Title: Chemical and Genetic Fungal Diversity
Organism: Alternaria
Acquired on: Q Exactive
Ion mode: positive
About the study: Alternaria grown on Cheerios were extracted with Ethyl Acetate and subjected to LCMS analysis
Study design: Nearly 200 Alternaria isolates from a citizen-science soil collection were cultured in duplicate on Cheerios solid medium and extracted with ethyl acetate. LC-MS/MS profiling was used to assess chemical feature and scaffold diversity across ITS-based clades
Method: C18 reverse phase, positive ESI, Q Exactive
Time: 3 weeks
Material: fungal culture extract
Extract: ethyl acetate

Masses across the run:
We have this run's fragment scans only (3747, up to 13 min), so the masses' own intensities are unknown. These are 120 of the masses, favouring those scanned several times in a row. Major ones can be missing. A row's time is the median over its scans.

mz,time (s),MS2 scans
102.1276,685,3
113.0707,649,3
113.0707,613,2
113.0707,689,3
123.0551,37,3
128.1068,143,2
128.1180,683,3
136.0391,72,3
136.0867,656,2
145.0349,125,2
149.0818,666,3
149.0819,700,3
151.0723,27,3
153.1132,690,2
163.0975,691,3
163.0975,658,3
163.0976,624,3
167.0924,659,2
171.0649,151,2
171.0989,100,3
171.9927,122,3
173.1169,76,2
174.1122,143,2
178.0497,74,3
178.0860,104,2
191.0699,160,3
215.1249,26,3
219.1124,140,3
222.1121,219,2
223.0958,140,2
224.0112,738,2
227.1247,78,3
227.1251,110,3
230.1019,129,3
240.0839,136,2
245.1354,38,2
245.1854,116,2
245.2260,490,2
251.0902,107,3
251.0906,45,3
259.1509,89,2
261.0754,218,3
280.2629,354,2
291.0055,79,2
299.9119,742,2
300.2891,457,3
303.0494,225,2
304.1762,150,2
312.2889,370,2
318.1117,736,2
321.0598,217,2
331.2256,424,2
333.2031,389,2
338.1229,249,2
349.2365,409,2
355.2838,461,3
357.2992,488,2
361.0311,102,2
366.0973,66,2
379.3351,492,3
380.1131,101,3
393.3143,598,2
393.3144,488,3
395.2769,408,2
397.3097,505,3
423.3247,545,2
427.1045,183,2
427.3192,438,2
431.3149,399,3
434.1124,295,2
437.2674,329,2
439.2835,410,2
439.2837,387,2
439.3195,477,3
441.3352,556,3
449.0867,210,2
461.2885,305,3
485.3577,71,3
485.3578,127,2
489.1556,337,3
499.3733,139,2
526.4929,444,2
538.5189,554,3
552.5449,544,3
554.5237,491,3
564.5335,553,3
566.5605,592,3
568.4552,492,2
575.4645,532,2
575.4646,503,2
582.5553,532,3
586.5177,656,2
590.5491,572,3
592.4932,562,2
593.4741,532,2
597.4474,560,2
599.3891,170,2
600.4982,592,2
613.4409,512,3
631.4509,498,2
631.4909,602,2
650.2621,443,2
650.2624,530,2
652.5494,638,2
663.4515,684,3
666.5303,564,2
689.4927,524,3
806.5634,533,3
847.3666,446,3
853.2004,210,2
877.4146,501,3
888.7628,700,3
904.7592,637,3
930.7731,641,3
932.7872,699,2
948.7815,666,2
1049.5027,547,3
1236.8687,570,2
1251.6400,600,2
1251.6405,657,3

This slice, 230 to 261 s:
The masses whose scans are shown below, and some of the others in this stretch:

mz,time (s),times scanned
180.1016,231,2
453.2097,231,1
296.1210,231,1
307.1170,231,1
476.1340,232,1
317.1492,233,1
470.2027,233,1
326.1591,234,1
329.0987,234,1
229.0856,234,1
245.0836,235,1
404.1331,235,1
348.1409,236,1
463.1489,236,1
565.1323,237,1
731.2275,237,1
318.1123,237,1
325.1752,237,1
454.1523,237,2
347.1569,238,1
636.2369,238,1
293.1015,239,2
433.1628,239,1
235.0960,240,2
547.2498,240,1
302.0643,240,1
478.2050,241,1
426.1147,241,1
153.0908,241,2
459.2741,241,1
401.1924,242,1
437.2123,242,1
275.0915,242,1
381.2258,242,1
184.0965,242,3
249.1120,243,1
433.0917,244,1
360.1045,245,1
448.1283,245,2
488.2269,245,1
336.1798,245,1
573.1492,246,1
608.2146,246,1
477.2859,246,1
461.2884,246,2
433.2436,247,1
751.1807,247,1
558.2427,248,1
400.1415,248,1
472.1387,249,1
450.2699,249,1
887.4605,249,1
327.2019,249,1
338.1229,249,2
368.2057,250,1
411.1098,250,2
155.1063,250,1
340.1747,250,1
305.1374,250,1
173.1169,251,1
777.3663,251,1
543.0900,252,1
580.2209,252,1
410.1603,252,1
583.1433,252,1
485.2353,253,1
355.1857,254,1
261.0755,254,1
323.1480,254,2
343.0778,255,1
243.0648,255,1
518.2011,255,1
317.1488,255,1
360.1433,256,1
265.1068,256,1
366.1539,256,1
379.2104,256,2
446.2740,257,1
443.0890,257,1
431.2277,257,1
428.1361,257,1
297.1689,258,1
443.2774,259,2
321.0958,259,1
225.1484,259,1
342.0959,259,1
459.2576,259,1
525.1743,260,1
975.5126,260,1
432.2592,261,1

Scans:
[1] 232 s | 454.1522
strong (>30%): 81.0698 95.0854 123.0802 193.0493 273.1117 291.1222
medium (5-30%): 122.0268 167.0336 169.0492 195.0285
C21H28NO8S+; most likely C21H27NO8S as [M+H]+. No structure assigned. (p = 0.96).
Assigned peaks: 81.0698 C6H9+; 95.0854 C7H11+; 122.0268 C3H8NO2S+; 123.0802 C8H11O+; 167.0336 C8H7O4+; 169.0492 C8H9O4+; 193.0493 C10H9O4+; 195.0285 C9H7O5+; 273.1117 C16H17O4+; 291.1222 C16H19O5+
Structure candidates for C21H27NO8S [M+H]+, most likely first: 0.20 CC(=O)NC(CSC1CCCC(C)OC(=O)Cc2cc(O)cc(O)c2C(=O)C1)C(=O)O (in silico); 0.80 not listed

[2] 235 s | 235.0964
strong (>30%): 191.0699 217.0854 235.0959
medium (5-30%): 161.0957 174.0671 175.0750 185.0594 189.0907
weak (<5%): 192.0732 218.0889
C13H15O4+; most likely C13H14O4 as [M+H]+. No structure assigned. (p = 0.82).
Assigned peaks: 161.0957 C11H13O+ loss of C2H2O3; 174.0671 C11H10O2+•; 175.0750 C11H11O2+ loss of C2H4O2; 185.0594 C12H9O2+; 189.0907 C12H13O2+ loss of CH2O2; 191.0699 C11H11O3+ loss of C2H4O; 217.0854 C13H13O3+ loss of H2O; 235.0959 precursor

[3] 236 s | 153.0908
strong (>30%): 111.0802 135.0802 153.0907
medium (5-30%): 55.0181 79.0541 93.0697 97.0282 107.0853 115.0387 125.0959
The ion is C9H13O2+. (p = 1.00).
Assigned peaks: 55.0181 C3H3O+ loss of C6H10O; 79.0541 C6H7+ loss of C3H6O2; 93.0697 C7H9+ loss of C2H4O2; 97.0282 C5H5O2+ loss of C4H8; 107.0853 C8H11+ loss of CH2O2; 111.0802 C7H11O+ loss of C2H2O; 125.0959 C8H13O+ loss of CO; 135.0802 C9H11O+ loss of H2O; 153.0907 precursor

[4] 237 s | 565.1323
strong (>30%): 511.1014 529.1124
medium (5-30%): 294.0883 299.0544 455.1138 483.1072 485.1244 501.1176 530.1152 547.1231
C29H25O12+; most likely C29H24O12 as [M+H]+. No structure assigned. (p = 0.99).
Assigned peaks: 294.0883 C18H14O4+•; 299.0544 C16H11O6+; 483.1072 C28H19O8+; 501.1176 C28H21O9+ loss of CH2O2 + H2O; 511.1014 C29H19O9+ loss of 3 H2O; 529.1124 C29H21O10+ loss of 2 H2O; 547.1231 C29H23O11+ loss of H2O

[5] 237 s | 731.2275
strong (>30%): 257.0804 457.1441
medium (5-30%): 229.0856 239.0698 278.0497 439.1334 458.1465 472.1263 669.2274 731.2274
Candidate ion formulas, none certain: C34H39N2O16+, score 0.78. If right, neutral C34H38N2O16, [M+H]+. Assuming C34H39N2O16+: fragment formulas: 669.2274 C33H37N2O13+, 439.1334 C19H23N2O10+, 278.0497 C9H12NO9+, 257.0804 C15H13O4+, 239.0698 C15H11O3+, 229.0856 C14H13O3+.

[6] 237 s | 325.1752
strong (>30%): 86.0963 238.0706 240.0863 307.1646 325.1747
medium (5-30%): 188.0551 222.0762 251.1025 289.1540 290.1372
C16H25N2O5+; most likely C16H24N2O5 as [M+H]+. No structure assigned. (p = 0.74).
Assigned peaks: 86.0963 C5H12N+; 188.0551 C7H10NO5+; 222.0762 C11H12NO4+; 238.0706 C11H12NO5+ loss of C5H13N; 240.0863 C11H14NO5+ loss of C5H11N; 251.1025 C12H15N2O4+ loss of C4H10O; 289.1540 C16H21N2O3+ loss of 2 H2O; 290.1372 C16H20NO4+ loss of H2O + NH3; 307.1646 C16H23N2O4+ loss of H2O; 325.1747 precursor

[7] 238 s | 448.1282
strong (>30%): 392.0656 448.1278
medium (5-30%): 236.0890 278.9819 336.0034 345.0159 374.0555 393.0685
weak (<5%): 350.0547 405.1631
Precursor loses C4H8 to 392.0656. Candidate ion formulas, none certain: C18H28NO8P2+, score 0.23.

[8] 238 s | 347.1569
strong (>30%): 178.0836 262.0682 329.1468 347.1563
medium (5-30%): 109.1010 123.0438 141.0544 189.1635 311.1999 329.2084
Appears at about the same time as scan 6, and the two masses fit one molecule, C16H24N2O5, as [M+H]+ there and [M+Na]+ here. That would make the ion C16H24N2NaO5+.
Assigned peaks: 109.1010 C8H13+; 123.0438 C7H7O2+; 141.0544 C7H9O3+; 178.0836 C8H13NNaO2+; 189.1635 C14H21+; 262.0682 C11H13NNaO5+ loss of C5H11N; 329.1468 C16H22N2NaO4+ loss of H2O; 347.1563 precursor

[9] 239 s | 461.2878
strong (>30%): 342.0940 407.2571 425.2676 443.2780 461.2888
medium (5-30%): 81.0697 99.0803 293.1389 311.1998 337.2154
Precursor loses H2O to 443.2780, 2 H2O to 425.2676, 3 H2O to 407.2571. Low-mass fragments fit 99.0803 C6H11O+, 81.0697 C6H9+.

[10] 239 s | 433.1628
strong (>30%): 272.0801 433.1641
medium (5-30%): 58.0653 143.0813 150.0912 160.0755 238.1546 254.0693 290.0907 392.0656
Low-mass fragments fit 150.0912 C9H12NO+, 143.0813 C6H11N2O2+, 58.0653 C3H8N+.

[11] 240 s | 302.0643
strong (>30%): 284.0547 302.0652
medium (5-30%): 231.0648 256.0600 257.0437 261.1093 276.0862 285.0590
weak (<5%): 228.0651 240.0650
C15H12NO6+; most likely C15H11NO6 as [M+H]+. No structure assigned. (p = 0.97).
Assigned peaks: 228.0651 C13H10NO3+ loss of C2H2O3; 231.0648 C13H11O4+ loss of C2HNO2; 256.0600 C14H10NO4+ loss of CH2O2; 257.0437 C14H9O5+ loss of CH3NO; 284.0547 C15H10NO5+ loss of H2O; 302.0652 precursor

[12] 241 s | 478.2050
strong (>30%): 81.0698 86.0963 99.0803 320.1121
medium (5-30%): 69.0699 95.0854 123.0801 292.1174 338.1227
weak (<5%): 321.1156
Candidate ion formulas, none certain: C24H32NO9+, score 0.68. Assuming C24H32NO9+: assigned product ions: 338.1227 C16H20NO7+, 320.1121 C16H18NO6+, 292.1174 C15H18NO5+, 123.0801 C8H11O+, 99.0803 C6H11O+, 95.0854 C7H11+, 86.0963 C5H12N+, 81.0698 C6H9+, 69.0699 C5H9+.

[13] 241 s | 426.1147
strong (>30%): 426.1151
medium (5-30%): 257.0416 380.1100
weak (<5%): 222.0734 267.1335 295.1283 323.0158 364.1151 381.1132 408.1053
C20H21NNaO8+; most likely C20H21NO8 as [M+Na]+. No structure assigned. This ion alone may not settle the call. (p = 0.85).
Assigned peaks: 222.0734 C9H13NNaO4+; 257.0416 C12H10NaO5+; 323.0158 C15H8NaO7+; 364.1151 C19H19NNaO5+ loss of CH2O3; 380.1100 C19H19NNaO6+ loss of CH2O2; 408.1053 C20H19NNaO7+ loss of H2O; 426.1151 precursor

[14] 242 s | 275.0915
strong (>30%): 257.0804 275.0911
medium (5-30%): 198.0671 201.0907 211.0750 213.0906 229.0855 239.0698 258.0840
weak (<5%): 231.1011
The ion is C15H15O5+. (p = 1.00). Likely class: Benzopyrans.
Assigned peaks: 201.0907 C13H13O2+ loss of C2H2O3; 211.0750 C14H11O2+ loss of CH2O2 + H2O; 213.0906 C14H13O2+ loss of CH2O3; 229.0855 C14H13O3+ loss of CH2O2; 231.1011 C14H15O3+ loss of CO2; 239.0698 C15H11O3+ loss of 2 H2O; 257.0804 C15H13O4+ loss of H2O; 275.0911 precursor

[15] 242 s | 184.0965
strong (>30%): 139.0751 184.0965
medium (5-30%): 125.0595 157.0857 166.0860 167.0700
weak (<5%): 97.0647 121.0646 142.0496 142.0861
C9H14NO3+; most likely C9H13NO3 as [M+H]+. No structure assigned. (p = 0.93).
Assigned peaks: 97.0647 C6H9O+ loss of C3H5NO2; 121.0646 C8H9O+ loss of CH5NO2; 125.0595 C7H9O2+ loss of C2H5NO; 139.0751 C8H11O2+ loss of CH3NO; 142.0496 C6H8NO3+ loss of C3H6; 142.0861 C7H12NO2+ loss of C2H2O; 157.0857 C8H13O3+ loss of HCN; 166.0860 C9H12NO2+ loss of H2O; 167.0700 C9H11O3+ loss of NH3; 184.0965 precursor
Structure candidates for C9H13NO3 [M+H]+, most likely first: 0.15 3-Aipta, CC(=O)C1=C(O)C(C(C)C)NC1=O; 0.85 not listed

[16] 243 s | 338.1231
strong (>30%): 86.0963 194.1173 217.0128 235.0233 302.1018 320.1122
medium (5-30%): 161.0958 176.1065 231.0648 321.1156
Tentative composition C16H20NO7+. (p = 0.70).
Assigned peaks: 86.0963 C5H12N+; 161.0958 C11H13O+; 176.1065 C11H14NO+; 194.1173 C11H16NO2+; 231.0648 C13H11O4+; 235.0233 C11H7O6+; 302.1018 C16H16NO5+ loss of 2 H2O; 320.1122 C16H18NO6+ loss of H2O

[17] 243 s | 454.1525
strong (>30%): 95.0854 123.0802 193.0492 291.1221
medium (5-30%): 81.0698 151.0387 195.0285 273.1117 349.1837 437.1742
C21H28NO8S+; most likely C21H27NO8S as [M+H]+. No structure assigned. (p = 0.92).
Assigned peaks: 81.0698 C6H9+; 95.0854 C7H11+; 123.0802 C8H11O+; 151.0387 C8H7O3+; 193.0492 C10H9O4+; 195.0285 C9H7O5+; 273.1117 C16H17O4+; 291.1221 C16H19O5+
Structure candidates for C21H27NO8S [M+H]+, most likely first: 0.20 CC(=O)NC(CSC1CCCC(C)OC(=O)Cc2cc(O)cc(O)c2C(=O)C1)C(=O)O (in silico); 0.80 not listed

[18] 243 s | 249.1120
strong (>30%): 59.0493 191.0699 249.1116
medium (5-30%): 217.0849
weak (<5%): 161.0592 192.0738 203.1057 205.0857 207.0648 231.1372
The ion is C14H17O4+. (p = 1.00).
Assigned peaks: 59.0493 C3H7O+; 161.0592 C10H9O2+ loss of C4H8O2; 191.0699 C11H11O3+ loss of C3H6O; 217.0849 C13H13O3+ loss of CH4O; 249.1116 precursor

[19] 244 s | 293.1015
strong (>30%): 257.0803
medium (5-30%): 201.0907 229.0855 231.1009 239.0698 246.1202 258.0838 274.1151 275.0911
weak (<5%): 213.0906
C15H16O6, [M+H]+: Altenuene or an isomer (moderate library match). COc1cc(O)c2c(c1)C1=CC(O)C(O)CC1(C)OC2=O.
Assigned peaks: 201.0907 C13H13O2+ loss of C2H4O4; 213.0906 C14H13O2+ loss of CH4O4; 229.0855 C14H13O3+ loss of CH2O2 + H2O; 231.1009 C14H15O3+ loss of CH2O3; 239.0698 C15H11O3+ loss of 3 H2O; 257.0803 C15H13O4+ loss of 2 H2O; 275.0911 C15H15O5+ loss of H2O

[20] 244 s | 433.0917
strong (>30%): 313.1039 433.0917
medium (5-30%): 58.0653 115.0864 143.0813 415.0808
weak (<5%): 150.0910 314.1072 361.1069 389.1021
C19H22NaO8S+; most likely C19H22O8S as [M+Na]+. No structure assigned. This ion alone may not settle the call. (p = 0.91).
Assigned peaks: 313.1039 C16H18NaO5+; 361.1069 C17H22NaO5S+ loss of C2O3; 389.1021 C18H22NaO6S+ loss of CO2; 415.0808 C19H20NaO7S+ loss of H2O; 433.0917 precursor

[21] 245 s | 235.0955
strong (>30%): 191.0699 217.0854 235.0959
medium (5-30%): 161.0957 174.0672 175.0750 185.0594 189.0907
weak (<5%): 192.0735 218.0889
C13H15O4+; most likely C13H14O4 as [M+H]+. No structure assigned. (p = 0.83).
Assigned peaks: 161.0957 C11H13O+ loss of C2H2O3; 175.0750 C11H11O2+ loss of C2H4O2; 185.0594 C12H9O2+; 189.0907 C12H13O2+ loss of CH2O2; 191.0699 C11H11O3+ loss of C2H4O; 217.0854 C13H13O3+ loss of H2O; 235.0959 precursor

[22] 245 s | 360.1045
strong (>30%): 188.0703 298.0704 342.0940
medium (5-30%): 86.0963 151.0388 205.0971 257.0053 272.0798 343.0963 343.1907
Tentative composition C16H19NNaO7+. This ion alone may not settle the call. (p = 0.50).
Assigned peaks: 86.0963 C5H12N+; 151.0388 C8H7O3+; 188.0703 C11H10NO2+; 257.0053 C11H6NaO6+; 342.0940 C16H17NNaO6+ loss of H2O

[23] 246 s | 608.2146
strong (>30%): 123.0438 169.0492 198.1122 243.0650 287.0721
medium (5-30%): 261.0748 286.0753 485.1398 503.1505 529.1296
Low-mass fragments fit 169.0492 C8H9O4+, 123.0438 C7H7O2+.

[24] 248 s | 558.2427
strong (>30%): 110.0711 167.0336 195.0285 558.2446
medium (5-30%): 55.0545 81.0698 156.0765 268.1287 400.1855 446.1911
Candidate ion formulas, none certain: C28H36N3O9+, score 0.54. If right, neutral C28H35N3O9, [M+H]+. Assuming C28H36N3O9+: fragments: 446.1911 C22H28N3O7+, 400.1855 C21H26N3O5+, 268.1287 C12H18N3O4+, 195.0285 C9H7O5+, 167.0336 C8H7O4+, 156.0765 C6H10N3O2+, 110.0711 C5H8N3+, 81.0698 C6H9+, 55.0545 C4H7+.

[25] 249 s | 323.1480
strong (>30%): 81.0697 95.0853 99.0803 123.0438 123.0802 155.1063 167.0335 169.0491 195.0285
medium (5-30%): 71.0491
The ion is C17H23O6+. (p = 1.00).
Assigned peaks: 71.0491 C4H7O+; 81.0697 C6H9+; 95.0853 C7H11+; 99.0803 C6H11O+; 123.0438 C7H7O2+; 123.0802 C8H11O+; 155.1063 C9H15O2+; 167.0335 C8H7O4+; 169.0491 C8H9O4+; 195.0285 C9H7O5+

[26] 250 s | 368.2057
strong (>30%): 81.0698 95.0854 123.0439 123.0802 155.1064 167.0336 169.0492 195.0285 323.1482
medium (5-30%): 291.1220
Tentative composition C19H30NO6+. (p = 0.81).
Assigned peaks: 81.0698 C6H9+; 95.0854 C7H11+; 123.0439 C7H7O2+; 123.0802 C8H11O+; 155.1064 C9H15O2+; 167.0336 C8H7O4+; 169.0492 C8H9O4+; 195.0285 C9H7O5+; 291.1220 C16H19O5+; 323.1482 C17H23O6+ loss of C2H7N

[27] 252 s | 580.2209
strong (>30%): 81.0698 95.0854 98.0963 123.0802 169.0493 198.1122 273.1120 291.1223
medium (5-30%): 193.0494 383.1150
Low-mass fragments fit 169.0493 C8H9O4+, 123.0802 C8H11O+, 98.0963 C6H12N+, 95.0854 C7H11+, 81.0698 C6H9+. Candidate ion formulas, none certain: C22H39NNaO15+, score 0.16.

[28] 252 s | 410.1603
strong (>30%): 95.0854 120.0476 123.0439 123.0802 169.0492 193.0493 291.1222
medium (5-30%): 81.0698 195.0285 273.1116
Low-mass fragments fit 169.0492 C8H9O4+, 123.0802 C8H11O+, 123.0439 C7H7O2+, 95.0854 C7H11+, 81.0698 C6H9+. Candidate ion formulas, none certain: C18H29NNaO6S+, score 0.11.

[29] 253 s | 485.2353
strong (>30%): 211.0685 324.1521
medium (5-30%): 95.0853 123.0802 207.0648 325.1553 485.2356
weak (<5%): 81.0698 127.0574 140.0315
Low-mass fragments fit 123.0802 C8H11O+, 95.0853 C7H11+.

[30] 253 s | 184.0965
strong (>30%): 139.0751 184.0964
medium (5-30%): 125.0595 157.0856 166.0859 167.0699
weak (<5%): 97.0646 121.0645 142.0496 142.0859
C9H14NO3+; most likely C9H13NO3 as [M+H]+. No structure assigned. (p = 0.93).
Assigned peaks: 97.0646 C6H9O+ loss of C3H5NO2; 121.0645 C8H9O+ loss of CH5NO2; 125.0595 C7H9O2+ loss of C2H5NO; 139.0751 C8H11O2+ loss of CH3NO; 142.0496 C6H8NO3+ loss of C3H6; 142.0859 C7H12NO2+ loss of C2H2O; 157.0856 C8H13O3+ loss of HCN; 166.0859 C9H12NO2+ loss of H2O; 167.0699 C9H11O3+ loss of NH3; 184.0964 precursor
Structure candidates for C9H13NO3 [M+H]+, most likely first: 0.15 3-Aipta, CC(=O)C1=C(O)C(C(C)C)NC1=O; 0.85 not listed

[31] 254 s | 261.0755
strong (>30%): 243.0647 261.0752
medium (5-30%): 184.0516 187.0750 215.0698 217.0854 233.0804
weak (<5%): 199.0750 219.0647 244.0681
The ion is C14H13O5+. Possibly formed in the source. (p = 1.00).
Assigned peaks: 187.0750 C12H11O2+ loss of C2H2O3; 199.0750 C13H11O2+ loss of CH2O3; 215.0698 C13H11O3+ loss of CH2O2; 217.0854 C13H13O3+ loss of CO2; 219.0647 C12H11O4+ loss of C2H2O; 233.0804 C13H13O4+ loss of CO; 243.0647 C14H11O4+ loss of H2O; 261.0752 precursor

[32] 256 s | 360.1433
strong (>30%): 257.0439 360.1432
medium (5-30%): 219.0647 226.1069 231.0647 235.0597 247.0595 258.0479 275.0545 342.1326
C19H22NO6+; most likely C19H21NO6 as [M+H]+. No structure assigned. (p = 0.82).
Assigned peaks: 219.0647 C12H11O4+; 226.1069 C11H16NO4+; 231.0647 C13H11O4+; 235.0597 C12H11O5+; 247.0595 C13H11O5+; 257.0439 C14H9O5+; 275.0545 C14H11O6+ loss of C5H11N; 342.1326 C19H20NO5+ loss of H2O; 360.1432 precursor

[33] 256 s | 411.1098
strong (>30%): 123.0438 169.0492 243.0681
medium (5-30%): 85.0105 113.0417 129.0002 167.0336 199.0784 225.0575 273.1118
C19H23O8S+; most likely C19H22O8S as [M+H]+. No structure assigned. (p = 0.98).
Assigned peaks: 85.0105 C4H5S+; 113.0417 C6H9S+; 123.0438 C7H7O2+; 129.0002 C5H5O2S+; 167.0336 C8H7O4+; 169.0492 C8H9O4+; 199.0784 C10H15O2S+; 225.0575 C11H13O3S+; 243.0681 C11H15O4S+; 273.1118 C16H17O4+
Structure candidates for C19H22O8S [M+H]+, most likely first: 0.31 Cyclothiocurvularin A, CC1CCCC2SCC(O)(C(=O)O)C2C(=O)c2c(O)cc(O)cc2CC(=O)O1; 0.69 not listed

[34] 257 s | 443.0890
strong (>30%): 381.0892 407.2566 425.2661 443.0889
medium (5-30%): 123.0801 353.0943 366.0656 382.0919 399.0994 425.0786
C21H19N2O7S+; most likely C21H18N2O7S as [M+H]+. No structure assigned. (p = 0.80).
Assigned peaks: 123.0801 C8H11O+; 353.0943 C19H17N2O3S+ loss of C2H2O4; 366.0656 C19H14N2O4S+•; 381.0892 C20H17N2O4S+ loss of CH2O3; 399.0994 C20H19N2O5S+ loss of CO2; 425.0786 C21H17N2O6S+ loss of H2O; 443.0889 precursor

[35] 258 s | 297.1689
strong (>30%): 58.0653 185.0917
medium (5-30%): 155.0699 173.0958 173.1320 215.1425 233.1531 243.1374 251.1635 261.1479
C16H25O5+; most likely C16H24O5 as [M+H]+. No structure assigned. Much of the strong signal is not assigned to this ion.

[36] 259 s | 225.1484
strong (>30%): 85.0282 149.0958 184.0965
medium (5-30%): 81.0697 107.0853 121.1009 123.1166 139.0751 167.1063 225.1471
The ion is C13H21O3+. (p = 0.90).
Assigned peaks: 81.0697 C6H9+; 85.0282 C4H5O2+; 107.0853 C8H11+; 123.1166 C9H15+; 139.0751 C8H11O2+ loss of C5H10O; 149.0958 C10H13O+ loss of C3H8O2; 167.1063 C10H15O2+ loss of C3H6O; 225.1471 precursor

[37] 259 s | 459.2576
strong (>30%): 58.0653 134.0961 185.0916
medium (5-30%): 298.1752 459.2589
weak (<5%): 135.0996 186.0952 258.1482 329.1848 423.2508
Tentative composition C23H39O9+. This ion alone may not settle the call. Much of the strong signal is not assigned to this ion.

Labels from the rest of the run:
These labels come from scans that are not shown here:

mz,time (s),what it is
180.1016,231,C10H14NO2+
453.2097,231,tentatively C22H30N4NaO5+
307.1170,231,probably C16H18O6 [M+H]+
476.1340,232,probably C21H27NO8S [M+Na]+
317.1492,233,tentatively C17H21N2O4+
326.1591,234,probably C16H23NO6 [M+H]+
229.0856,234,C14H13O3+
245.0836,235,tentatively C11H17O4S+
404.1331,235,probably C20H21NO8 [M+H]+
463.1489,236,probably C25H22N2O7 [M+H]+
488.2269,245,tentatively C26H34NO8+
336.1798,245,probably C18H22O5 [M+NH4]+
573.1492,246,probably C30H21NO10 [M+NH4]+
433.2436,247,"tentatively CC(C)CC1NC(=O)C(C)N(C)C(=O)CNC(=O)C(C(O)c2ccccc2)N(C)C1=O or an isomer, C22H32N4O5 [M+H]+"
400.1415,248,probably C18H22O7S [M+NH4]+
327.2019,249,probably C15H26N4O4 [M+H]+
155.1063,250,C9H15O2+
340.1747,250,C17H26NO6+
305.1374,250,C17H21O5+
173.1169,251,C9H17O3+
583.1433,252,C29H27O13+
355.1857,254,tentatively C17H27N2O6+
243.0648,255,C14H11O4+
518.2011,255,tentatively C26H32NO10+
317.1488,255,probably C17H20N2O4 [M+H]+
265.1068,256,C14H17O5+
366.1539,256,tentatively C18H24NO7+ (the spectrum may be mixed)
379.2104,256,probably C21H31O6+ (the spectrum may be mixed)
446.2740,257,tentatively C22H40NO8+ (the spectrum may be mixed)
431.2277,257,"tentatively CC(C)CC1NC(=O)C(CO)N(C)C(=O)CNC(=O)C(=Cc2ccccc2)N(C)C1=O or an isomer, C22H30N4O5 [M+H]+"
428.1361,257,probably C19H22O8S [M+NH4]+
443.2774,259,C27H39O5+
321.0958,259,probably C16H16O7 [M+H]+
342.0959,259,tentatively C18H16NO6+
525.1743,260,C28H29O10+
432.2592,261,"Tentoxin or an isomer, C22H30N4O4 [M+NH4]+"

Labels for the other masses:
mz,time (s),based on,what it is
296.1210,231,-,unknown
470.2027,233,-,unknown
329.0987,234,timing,probably [M+Na]+ of the molecule that gives 307.1170 (C16H18O6)
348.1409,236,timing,probably [M+Na]+ of the molecule that gives 326.1591 (C16H23NO6)
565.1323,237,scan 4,probably C29H24O12 [M+H]+
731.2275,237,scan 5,unknown
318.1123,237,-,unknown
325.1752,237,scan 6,probably C16H24N2O5 [M+H]+
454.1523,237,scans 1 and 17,probably C21H27NO8S [M+H]+
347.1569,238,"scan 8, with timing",probably [M+Na]+ of the molecule that gives 325.1752 (C16H24N2O5)
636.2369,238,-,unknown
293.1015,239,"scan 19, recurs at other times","tentatively Altenuene or an isomer, C15H16O6 [M+H]+ (perhaps background, or a peak's tail)"
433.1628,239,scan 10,unknown
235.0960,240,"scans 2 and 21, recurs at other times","probably C13H14O4 [M+H]+ (perhaps background, or a peak's tail)"
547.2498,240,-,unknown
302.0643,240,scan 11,probably C15H11NO6 [M+H]+
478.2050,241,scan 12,unknown
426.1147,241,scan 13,probably C20H21NO8 [M+Na]+
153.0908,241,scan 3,C9H13O2+
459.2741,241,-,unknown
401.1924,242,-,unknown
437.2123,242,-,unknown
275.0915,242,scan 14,C15H15O5+
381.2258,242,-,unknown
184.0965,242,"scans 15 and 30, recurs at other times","probably C9H13NO3 [M+H]+ (perhaps background, or a peak's tail)"
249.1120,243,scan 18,C14H17O4+
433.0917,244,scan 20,probably C19H22O8S [M+Na]+
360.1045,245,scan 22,tentatively C16H19NNaO7+
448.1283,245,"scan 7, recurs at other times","unknown (perhaps background, or a peak's tail)"
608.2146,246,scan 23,unknown
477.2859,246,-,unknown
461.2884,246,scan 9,unknown
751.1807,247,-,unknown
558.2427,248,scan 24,unknown
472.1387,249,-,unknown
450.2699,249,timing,probably [M+NH4]+ of the molecule that gives 433.2436 (C22H32N4O5)
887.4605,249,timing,probably [2M+Na]+ of the molecule that gives 433.2436 (C22H32N4O5)
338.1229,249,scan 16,tentatively C16H20NO7+
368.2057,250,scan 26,tentatively C19H30NO6+
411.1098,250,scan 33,probably C19H22O8S [M+H]+
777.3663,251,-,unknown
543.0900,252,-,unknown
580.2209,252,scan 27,unknown
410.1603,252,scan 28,unknown
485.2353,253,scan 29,unknown
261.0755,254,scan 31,C14H13O5+
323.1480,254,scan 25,C17H23O6+
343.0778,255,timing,probably [M+Na]+ of the molecule that gives 321.0958 (C16H16O7)
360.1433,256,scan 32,probably C19H21NO6 [M+H]+
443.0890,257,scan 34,probably C21H18N2O7S [M+H]+
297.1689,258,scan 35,probably C16H24O5 [M+H]+ (the spectrum may be mixed)
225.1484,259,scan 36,C13H21O3+
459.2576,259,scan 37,tentatively C23H39O9+ (the spectrum may be mixed)
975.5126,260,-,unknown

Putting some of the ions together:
- At 231 s, 2 masses probably come from one molecule, C16H18O6: 307.1170 [M+H]+ and 329.0987 [M+Na]+.
- At 234 s, 2 masses probably come from one molecule, C16H23NO6: 326.1591 [M+H]+ and 348.1409 [M+Na]+.
- At 237 s, 2 masses probably come from one molecule, C16H24N2O5: 325.1752 [M+H]+ and 347.1569 [M+Na]+.
- At 247 s, 3 masses probably come from one molecule, tentatively CC(C)CC1NC(=O)C(C)N(C)C(=O)CNC(=O)C(C(O)c2ccccc2)N(C)C1=O or an isomer (C22H32N4O5): 433.2436 [M+H]+, 450.2699 [M+NH4]+ and 887.4605 [2M+Na]+.
- At 259 s, 2 masses probably come from one molecule, C16H16O7: 321.0958 [M+H]+ and 343.0778 [M+Na]+.